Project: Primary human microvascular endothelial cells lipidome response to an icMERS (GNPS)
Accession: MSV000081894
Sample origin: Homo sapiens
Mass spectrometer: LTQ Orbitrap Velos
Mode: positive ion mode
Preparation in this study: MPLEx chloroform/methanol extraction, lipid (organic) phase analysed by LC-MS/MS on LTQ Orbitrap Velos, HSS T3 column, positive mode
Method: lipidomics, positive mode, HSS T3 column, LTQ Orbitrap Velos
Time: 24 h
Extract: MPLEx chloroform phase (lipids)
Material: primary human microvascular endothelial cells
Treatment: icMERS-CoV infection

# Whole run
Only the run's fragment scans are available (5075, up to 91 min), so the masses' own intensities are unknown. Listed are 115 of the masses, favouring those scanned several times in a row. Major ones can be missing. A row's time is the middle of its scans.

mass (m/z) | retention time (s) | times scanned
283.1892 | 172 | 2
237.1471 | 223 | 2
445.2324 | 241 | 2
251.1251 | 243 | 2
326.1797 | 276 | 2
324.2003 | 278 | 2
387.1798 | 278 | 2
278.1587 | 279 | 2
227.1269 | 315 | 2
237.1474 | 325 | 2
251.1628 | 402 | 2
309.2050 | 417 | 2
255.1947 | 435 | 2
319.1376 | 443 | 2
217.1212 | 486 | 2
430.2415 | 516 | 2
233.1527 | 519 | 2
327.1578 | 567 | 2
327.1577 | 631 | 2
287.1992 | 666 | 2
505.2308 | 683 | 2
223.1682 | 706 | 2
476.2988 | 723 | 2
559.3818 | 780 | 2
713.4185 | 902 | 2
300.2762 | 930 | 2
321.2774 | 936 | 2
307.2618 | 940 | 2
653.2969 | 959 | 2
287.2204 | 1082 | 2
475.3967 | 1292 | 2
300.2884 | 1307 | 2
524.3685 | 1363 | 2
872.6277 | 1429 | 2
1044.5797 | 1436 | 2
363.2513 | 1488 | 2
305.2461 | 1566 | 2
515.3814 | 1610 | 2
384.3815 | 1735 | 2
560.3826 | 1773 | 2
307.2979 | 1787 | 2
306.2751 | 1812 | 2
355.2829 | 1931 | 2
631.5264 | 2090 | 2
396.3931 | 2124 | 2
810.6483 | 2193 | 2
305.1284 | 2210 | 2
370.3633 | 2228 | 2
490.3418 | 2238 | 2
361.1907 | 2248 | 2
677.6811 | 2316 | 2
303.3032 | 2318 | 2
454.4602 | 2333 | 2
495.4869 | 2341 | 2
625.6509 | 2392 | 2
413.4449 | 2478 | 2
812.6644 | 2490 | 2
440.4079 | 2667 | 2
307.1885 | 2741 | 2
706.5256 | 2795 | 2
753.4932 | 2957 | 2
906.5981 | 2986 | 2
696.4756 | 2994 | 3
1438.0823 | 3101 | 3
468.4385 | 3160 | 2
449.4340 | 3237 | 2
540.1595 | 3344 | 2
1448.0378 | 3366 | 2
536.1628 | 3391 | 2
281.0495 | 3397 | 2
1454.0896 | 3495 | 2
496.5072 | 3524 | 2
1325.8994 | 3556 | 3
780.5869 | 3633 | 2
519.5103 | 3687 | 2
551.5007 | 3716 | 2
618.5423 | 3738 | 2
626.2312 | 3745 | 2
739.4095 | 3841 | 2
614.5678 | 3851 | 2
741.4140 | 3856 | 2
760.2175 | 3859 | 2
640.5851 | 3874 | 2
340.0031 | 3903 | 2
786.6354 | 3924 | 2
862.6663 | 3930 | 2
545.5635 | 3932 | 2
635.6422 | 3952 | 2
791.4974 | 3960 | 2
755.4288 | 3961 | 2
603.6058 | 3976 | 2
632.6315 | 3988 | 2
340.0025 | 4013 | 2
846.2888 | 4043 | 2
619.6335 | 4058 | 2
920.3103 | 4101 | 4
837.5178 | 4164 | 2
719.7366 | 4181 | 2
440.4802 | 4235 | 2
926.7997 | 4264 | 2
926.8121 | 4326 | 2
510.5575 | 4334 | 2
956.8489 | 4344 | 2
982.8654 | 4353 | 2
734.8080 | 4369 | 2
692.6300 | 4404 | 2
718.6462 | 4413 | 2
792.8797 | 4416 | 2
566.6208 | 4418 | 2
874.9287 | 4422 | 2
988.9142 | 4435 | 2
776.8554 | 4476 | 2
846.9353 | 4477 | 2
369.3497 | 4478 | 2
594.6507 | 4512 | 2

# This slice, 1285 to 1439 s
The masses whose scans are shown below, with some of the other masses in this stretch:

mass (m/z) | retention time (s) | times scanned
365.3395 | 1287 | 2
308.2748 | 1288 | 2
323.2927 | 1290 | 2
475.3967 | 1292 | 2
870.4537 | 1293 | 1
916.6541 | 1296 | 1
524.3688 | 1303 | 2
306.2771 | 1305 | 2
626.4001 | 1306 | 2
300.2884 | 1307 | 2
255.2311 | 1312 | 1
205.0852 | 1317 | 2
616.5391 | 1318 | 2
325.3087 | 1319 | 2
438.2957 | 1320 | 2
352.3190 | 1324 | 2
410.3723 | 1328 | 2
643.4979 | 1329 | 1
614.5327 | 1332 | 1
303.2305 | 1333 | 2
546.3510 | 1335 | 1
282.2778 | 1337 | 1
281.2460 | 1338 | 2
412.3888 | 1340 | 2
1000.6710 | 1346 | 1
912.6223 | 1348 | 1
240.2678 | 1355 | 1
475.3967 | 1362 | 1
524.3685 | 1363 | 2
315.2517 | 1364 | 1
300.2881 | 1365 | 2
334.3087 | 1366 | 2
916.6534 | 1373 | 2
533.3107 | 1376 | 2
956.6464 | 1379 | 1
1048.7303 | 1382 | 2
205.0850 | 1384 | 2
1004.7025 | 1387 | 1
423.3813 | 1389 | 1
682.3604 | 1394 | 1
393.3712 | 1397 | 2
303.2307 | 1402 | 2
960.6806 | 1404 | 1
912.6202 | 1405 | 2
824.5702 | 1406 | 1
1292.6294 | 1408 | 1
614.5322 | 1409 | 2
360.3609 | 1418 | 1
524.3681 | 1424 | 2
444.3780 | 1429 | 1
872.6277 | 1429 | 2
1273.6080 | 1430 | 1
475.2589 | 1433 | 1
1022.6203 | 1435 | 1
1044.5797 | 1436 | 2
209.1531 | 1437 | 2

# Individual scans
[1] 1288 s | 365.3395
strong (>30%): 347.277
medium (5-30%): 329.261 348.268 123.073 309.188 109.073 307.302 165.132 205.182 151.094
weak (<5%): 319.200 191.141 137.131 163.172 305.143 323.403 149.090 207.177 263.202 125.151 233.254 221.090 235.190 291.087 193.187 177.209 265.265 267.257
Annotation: Composition C24H45O2+; not identified further. A better scan would help confirm this. Much of the strong signal is not assigned to this ion.

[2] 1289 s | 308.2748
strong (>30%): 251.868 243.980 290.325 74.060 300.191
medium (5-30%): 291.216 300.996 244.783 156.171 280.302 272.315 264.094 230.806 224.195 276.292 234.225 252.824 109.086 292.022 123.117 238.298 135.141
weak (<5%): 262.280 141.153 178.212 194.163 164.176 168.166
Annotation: Low-mass fragments fit 74.060 C3H8NO+.

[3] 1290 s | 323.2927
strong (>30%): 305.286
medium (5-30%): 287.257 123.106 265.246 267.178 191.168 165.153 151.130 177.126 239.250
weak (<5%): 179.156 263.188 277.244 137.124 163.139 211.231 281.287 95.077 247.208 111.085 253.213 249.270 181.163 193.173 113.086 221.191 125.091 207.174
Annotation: Best ion formula, uncertain: C21H39O2+. A better scan would help confirm this.

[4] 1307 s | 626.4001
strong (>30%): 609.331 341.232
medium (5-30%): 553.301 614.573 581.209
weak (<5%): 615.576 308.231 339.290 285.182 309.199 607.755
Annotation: Composition C37H56NO7+; not identified further. A better scan would help confirm this. Much of the strong signal is not assigned to this ion.

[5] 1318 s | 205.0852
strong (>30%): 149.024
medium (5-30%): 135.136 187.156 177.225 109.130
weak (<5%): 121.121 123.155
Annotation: Best ion formula, uncertain: C12H13O3+. A better scan would help confirm this.

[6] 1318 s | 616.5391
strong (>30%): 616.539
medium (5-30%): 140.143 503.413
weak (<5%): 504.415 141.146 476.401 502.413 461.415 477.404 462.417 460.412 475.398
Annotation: Reads as inorganic or metal-containing ion. A better scan would help confirm this.

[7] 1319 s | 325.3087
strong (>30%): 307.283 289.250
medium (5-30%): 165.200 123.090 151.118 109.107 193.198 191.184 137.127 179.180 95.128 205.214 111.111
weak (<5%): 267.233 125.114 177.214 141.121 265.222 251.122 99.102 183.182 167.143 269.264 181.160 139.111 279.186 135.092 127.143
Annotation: Composition C21H41O2+; not identified further. A better scan would help confirm this. Much of the strong signal is not assigned to this ion.

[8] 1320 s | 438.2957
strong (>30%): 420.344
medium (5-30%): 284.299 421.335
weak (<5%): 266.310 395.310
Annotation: Composition C21H45NO6P+; not identified further. A better scan would help confirm this. Much of the strong signal is not assigned to this ion.

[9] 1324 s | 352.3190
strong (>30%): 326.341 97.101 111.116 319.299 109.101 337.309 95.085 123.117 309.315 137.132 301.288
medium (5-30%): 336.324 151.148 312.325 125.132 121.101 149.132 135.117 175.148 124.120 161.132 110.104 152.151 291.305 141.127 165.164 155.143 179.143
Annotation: Best ion formula, uncertain: C22H42NO2+.
Peaks: 95.085: C7H11+; 97.101: C7H13+; 109.101: C8H13+; 111.116: C8H15+; 121.101: C9H13+; 123.117: C9H15+; 125.132: C9H17+; 135.117: C10H15+; 137.132: C10H17+; 141.127: C9H17O+; 149.132: C11H17+; 151.148: C11H19+; 155.143: C10H19O+ loss of C12H23NO; 161.132: C12H17+; 165.164: C12H21+ loss of C10H21NO2; 175.148: C13H19+; 179.143: C12H19O+ loss of C10H23NO; 291.305: C21H39+ loss of CH3NO2; 309.315: C21H41O+ loss of HNCO

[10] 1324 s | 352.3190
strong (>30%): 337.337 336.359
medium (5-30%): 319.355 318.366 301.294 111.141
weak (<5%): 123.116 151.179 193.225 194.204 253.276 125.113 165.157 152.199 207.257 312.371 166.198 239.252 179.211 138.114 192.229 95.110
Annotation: Best ion formula, uncertain: C22H42NO2+. A better scan would help confirm this. Much of the strong signal is not assigned to this ion.

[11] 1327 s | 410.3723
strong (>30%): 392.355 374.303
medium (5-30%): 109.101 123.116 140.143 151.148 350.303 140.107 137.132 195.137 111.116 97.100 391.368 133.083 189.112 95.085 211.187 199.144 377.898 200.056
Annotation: Low-mass fragments fit 140.143 C9H18N+, 140.107 C8H14NO+, 137.132 C10H17+, 123.116 C9H15+, 111.116 C8H15+, 109.101 C8H13+, 97.100 C7H13+, 95.085 C7H11+.

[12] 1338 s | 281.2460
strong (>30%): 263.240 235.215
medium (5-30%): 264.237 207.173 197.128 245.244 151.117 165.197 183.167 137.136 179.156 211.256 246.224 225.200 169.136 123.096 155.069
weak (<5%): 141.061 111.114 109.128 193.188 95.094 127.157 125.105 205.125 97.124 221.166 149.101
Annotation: Best ion formula, uncertain: C18H33O2+. Much of the strong signal is not assigned to this ion.

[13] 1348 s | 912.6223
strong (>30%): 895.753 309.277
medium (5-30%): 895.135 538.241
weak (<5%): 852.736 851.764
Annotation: Best ion formula, uncertain: C46H90NO16+. A better scan would help confirm this. Much of the strong signal is not assigned to this ion.

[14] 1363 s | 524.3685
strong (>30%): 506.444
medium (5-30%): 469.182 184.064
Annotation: Composition C26H55NO7P+; not identified further. Much of the strong signal is not assigned to this ion.

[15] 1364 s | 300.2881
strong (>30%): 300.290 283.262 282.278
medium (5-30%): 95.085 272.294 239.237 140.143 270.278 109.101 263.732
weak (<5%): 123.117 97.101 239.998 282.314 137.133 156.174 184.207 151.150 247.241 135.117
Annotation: Tentatively Palmitoylethanolamide, CCCCCCCCCCCCCCCC(=O)NCCO or a related isomer (C18H37NO2, [M+H]+). Likely class: Organonitrogen compounds.
Peaks: 95.085: C7H11+; 97.101: C7H13+; 109.101: C8H13+; 123.117: C9H15+; 137.133: C10H17+; 140.143: C9H18N+ loss of C9H20O2; 239.237: C16H31O+ loss of C2H7NO; 270.278: C17H36NO+ loss of CH2O; 272.294: C17H38NO+ loss of CO; 282.278: C18H36NO+ loss of H2O; 283.262: C18H35O2+ loss of NH3; 300.290: precursor

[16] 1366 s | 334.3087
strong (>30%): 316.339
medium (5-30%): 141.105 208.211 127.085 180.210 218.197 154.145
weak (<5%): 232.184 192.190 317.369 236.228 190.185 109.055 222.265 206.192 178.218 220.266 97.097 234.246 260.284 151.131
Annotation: Composition C22H40NO+; not identified further. A better scan would help confirm this. Much of the strong signal is not assigned to this ion.

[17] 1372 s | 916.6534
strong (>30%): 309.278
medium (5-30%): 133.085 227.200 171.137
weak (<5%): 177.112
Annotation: Tentatively CCCCCCCCC=CCCCCCCCC(=O)OCCOCCOCCOCCOCCOCCOCCOCCOCCOCCOCCOCCOCCOCCO or a related isomer (C46H90O16, [M+NH4]+). A better scan would help confirm this.
Peaks: 133.085: C6H13O3+; 171.137: C10H19O2+; 227.200: C14H27O2+; 309.278: C20H37O2+

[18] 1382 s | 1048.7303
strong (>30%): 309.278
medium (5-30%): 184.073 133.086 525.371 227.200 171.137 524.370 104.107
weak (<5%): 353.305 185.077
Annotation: Best ion formula, uncertain: C52H106NO19+.
Possible structures for C52H102O19 [M+NH4]+ (probability): CCCCCCCCC=CCCCCCCCC(=O)OCCOCCOCCOCCOCCOCCOCCOCCOCCOCCOCCOCCOCCOCCOCCOCCOCCO (in silico) (0.20); none of these (0.80)
Peaks: 133.086: C6H13O3+; 171.137: C10H19O2+; 227.200: C14H27O2+; 309.278: C20H37O2+

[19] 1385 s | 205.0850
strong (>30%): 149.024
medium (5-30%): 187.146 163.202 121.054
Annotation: C12H13O3+; most likely C12H12O3 as [M+H]+. No structure assigned.
Possible structures for C12H14O4 [M+H-H2O]+ (probability): Monobutyl phthalate, CCCCOC(=O)c1ccccc1C(=O)O (0.15); none of these (0.85)
Peaks: 149.024: C8H5O3+ loss of C4H8

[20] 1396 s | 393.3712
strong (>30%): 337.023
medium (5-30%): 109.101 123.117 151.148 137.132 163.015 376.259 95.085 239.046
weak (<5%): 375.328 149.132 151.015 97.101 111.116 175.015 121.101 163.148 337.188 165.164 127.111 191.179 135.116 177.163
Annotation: Best ion formula, uncertain: C26H49O2+. A better scan would help confirm this.

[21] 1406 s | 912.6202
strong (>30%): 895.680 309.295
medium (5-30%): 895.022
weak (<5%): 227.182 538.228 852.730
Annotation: Best ion formula, uncertain: C46H90NO16+. A better scan would help confirm this. Much of the strong signal is not assigned to this ion.

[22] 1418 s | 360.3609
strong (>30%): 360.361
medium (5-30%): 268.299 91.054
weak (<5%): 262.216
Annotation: Tentatively Cetalkonium, CCCCCCCCCCCCCCCC[N+](C)(C)Cc1ccccc1 or a related isomer (C25H46N, [M]+). Likely class: Benzene and substituted derivatives.
Peaks: 91.054: C7H7+; 268.299: C18H38N+ loss of C7H8; 360.361: precursor

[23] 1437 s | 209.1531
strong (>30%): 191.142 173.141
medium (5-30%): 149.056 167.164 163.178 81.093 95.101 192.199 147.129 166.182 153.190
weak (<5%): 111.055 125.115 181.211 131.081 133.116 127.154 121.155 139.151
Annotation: Best ion formula, uncertain: C13H21O2+. Much of the strong signal is not assigned to this ion.

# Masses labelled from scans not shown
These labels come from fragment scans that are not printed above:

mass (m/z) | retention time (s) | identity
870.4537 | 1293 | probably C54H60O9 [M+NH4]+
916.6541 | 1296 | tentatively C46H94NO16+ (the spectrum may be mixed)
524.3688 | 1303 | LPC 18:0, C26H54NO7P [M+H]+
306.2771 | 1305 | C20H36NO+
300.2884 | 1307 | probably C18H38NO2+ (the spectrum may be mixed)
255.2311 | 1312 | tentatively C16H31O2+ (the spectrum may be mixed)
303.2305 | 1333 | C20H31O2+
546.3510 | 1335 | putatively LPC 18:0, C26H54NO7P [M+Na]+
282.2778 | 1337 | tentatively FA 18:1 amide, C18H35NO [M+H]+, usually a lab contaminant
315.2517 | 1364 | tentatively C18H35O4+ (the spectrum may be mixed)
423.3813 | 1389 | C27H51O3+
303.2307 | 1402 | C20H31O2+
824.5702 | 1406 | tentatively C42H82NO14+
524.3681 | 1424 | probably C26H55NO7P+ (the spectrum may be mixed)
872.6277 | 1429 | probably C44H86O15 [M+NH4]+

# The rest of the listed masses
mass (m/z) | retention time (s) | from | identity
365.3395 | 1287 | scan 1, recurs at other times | probably C24H45O2+ (the spectrum may be mixed) (perhaps background, or a peak's tail)
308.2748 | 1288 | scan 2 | unlabelled
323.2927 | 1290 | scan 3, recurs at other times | tentatively C21H39O2+ (perhaps background, or a peak's tail)
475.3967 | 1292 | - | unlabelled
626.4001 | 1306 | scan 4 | probably C37H56NO7+ (the spectrum may be mixed)
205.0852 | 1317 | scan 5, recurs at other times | tentatively C12H13O3+ (perhaps background, or a peak's tail)
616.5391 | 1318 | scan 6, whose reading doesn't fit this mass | unlabelled
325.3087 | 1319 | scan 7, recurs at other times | probably C21H41O2+ (the spectrum may be mixed) (perhaps background, or a peak's tail)
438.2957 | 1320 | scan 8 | probably C21H45NO6P+ (the spectrum may be mixed)
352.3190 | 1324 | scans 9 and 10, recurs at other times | tentatively C22H42NO2+ (perhaps background, or a peak's tail)
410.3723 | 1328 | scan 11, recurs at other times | unlabelled (perhaps background, or a peak's tail)
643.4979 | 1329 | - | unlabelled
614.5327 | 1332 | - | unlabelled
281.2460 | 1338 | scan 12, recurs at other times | tentatively C18H33O2+ (the spectrum may be mixed) (perhaps background, or a peak's tail)
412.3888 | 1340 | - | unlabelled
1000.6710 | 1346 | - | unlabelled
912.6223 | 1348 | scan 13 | tentatively C46H90NO16+ (the spectrum may be mixed)
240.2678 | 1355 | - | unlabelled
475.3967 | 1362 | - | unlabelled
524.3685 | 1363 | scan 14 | probably C26H55NO7P+ (the spectrum may be mixed)
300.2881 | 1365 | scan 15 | tentatively Palmitoylethanolamide or an isomer, C18H37NO2 [M+H]+
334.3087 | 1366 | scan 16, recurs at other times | probably C22H40NO+ (the spectrum may be mixed) (perhaps background, or a peak's tail)
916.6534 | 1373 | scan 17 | tentatively CCCCCCCCC=CCCCCCCCC(=O)OCCOCCOCCOCCOCCOCCOCCOCCOCCOCCOCCOCCOCCOCCO or an isomer, C46H90O16 [M+NH4]+, usually a lab contaminant
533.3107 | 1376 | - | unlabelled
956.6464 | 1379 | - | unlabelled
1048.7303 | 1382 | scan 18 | tentatively C52H106NO19+
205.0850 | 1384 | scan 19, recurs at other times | probably C12H12O3 [M+H]+ (perhaps background, or a peak's tail)
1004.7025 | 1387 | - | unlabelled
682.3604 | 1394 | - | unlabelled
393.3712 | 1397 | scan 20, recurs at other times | tentatively C26H49O2+ (perhaps background, or a peak's tail)
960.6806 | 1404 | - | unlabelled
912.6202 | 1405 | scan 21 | tentatively C46H90NO16+ (the spectrum may be mixed)
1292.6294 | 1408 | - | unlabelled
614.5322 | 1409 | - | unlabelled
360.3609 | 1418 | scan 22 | tentatively Cetalkonium or an isomer, C25H46N [M]+, usually a lab contaminant
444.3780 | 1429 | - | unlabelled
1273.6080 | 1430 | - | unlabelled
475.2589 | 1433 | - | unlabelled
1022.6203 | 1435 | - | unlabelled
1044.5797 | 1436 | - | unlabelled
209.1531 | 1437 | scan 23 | tentatively C13H21O2+ (the spectrum may be mixed)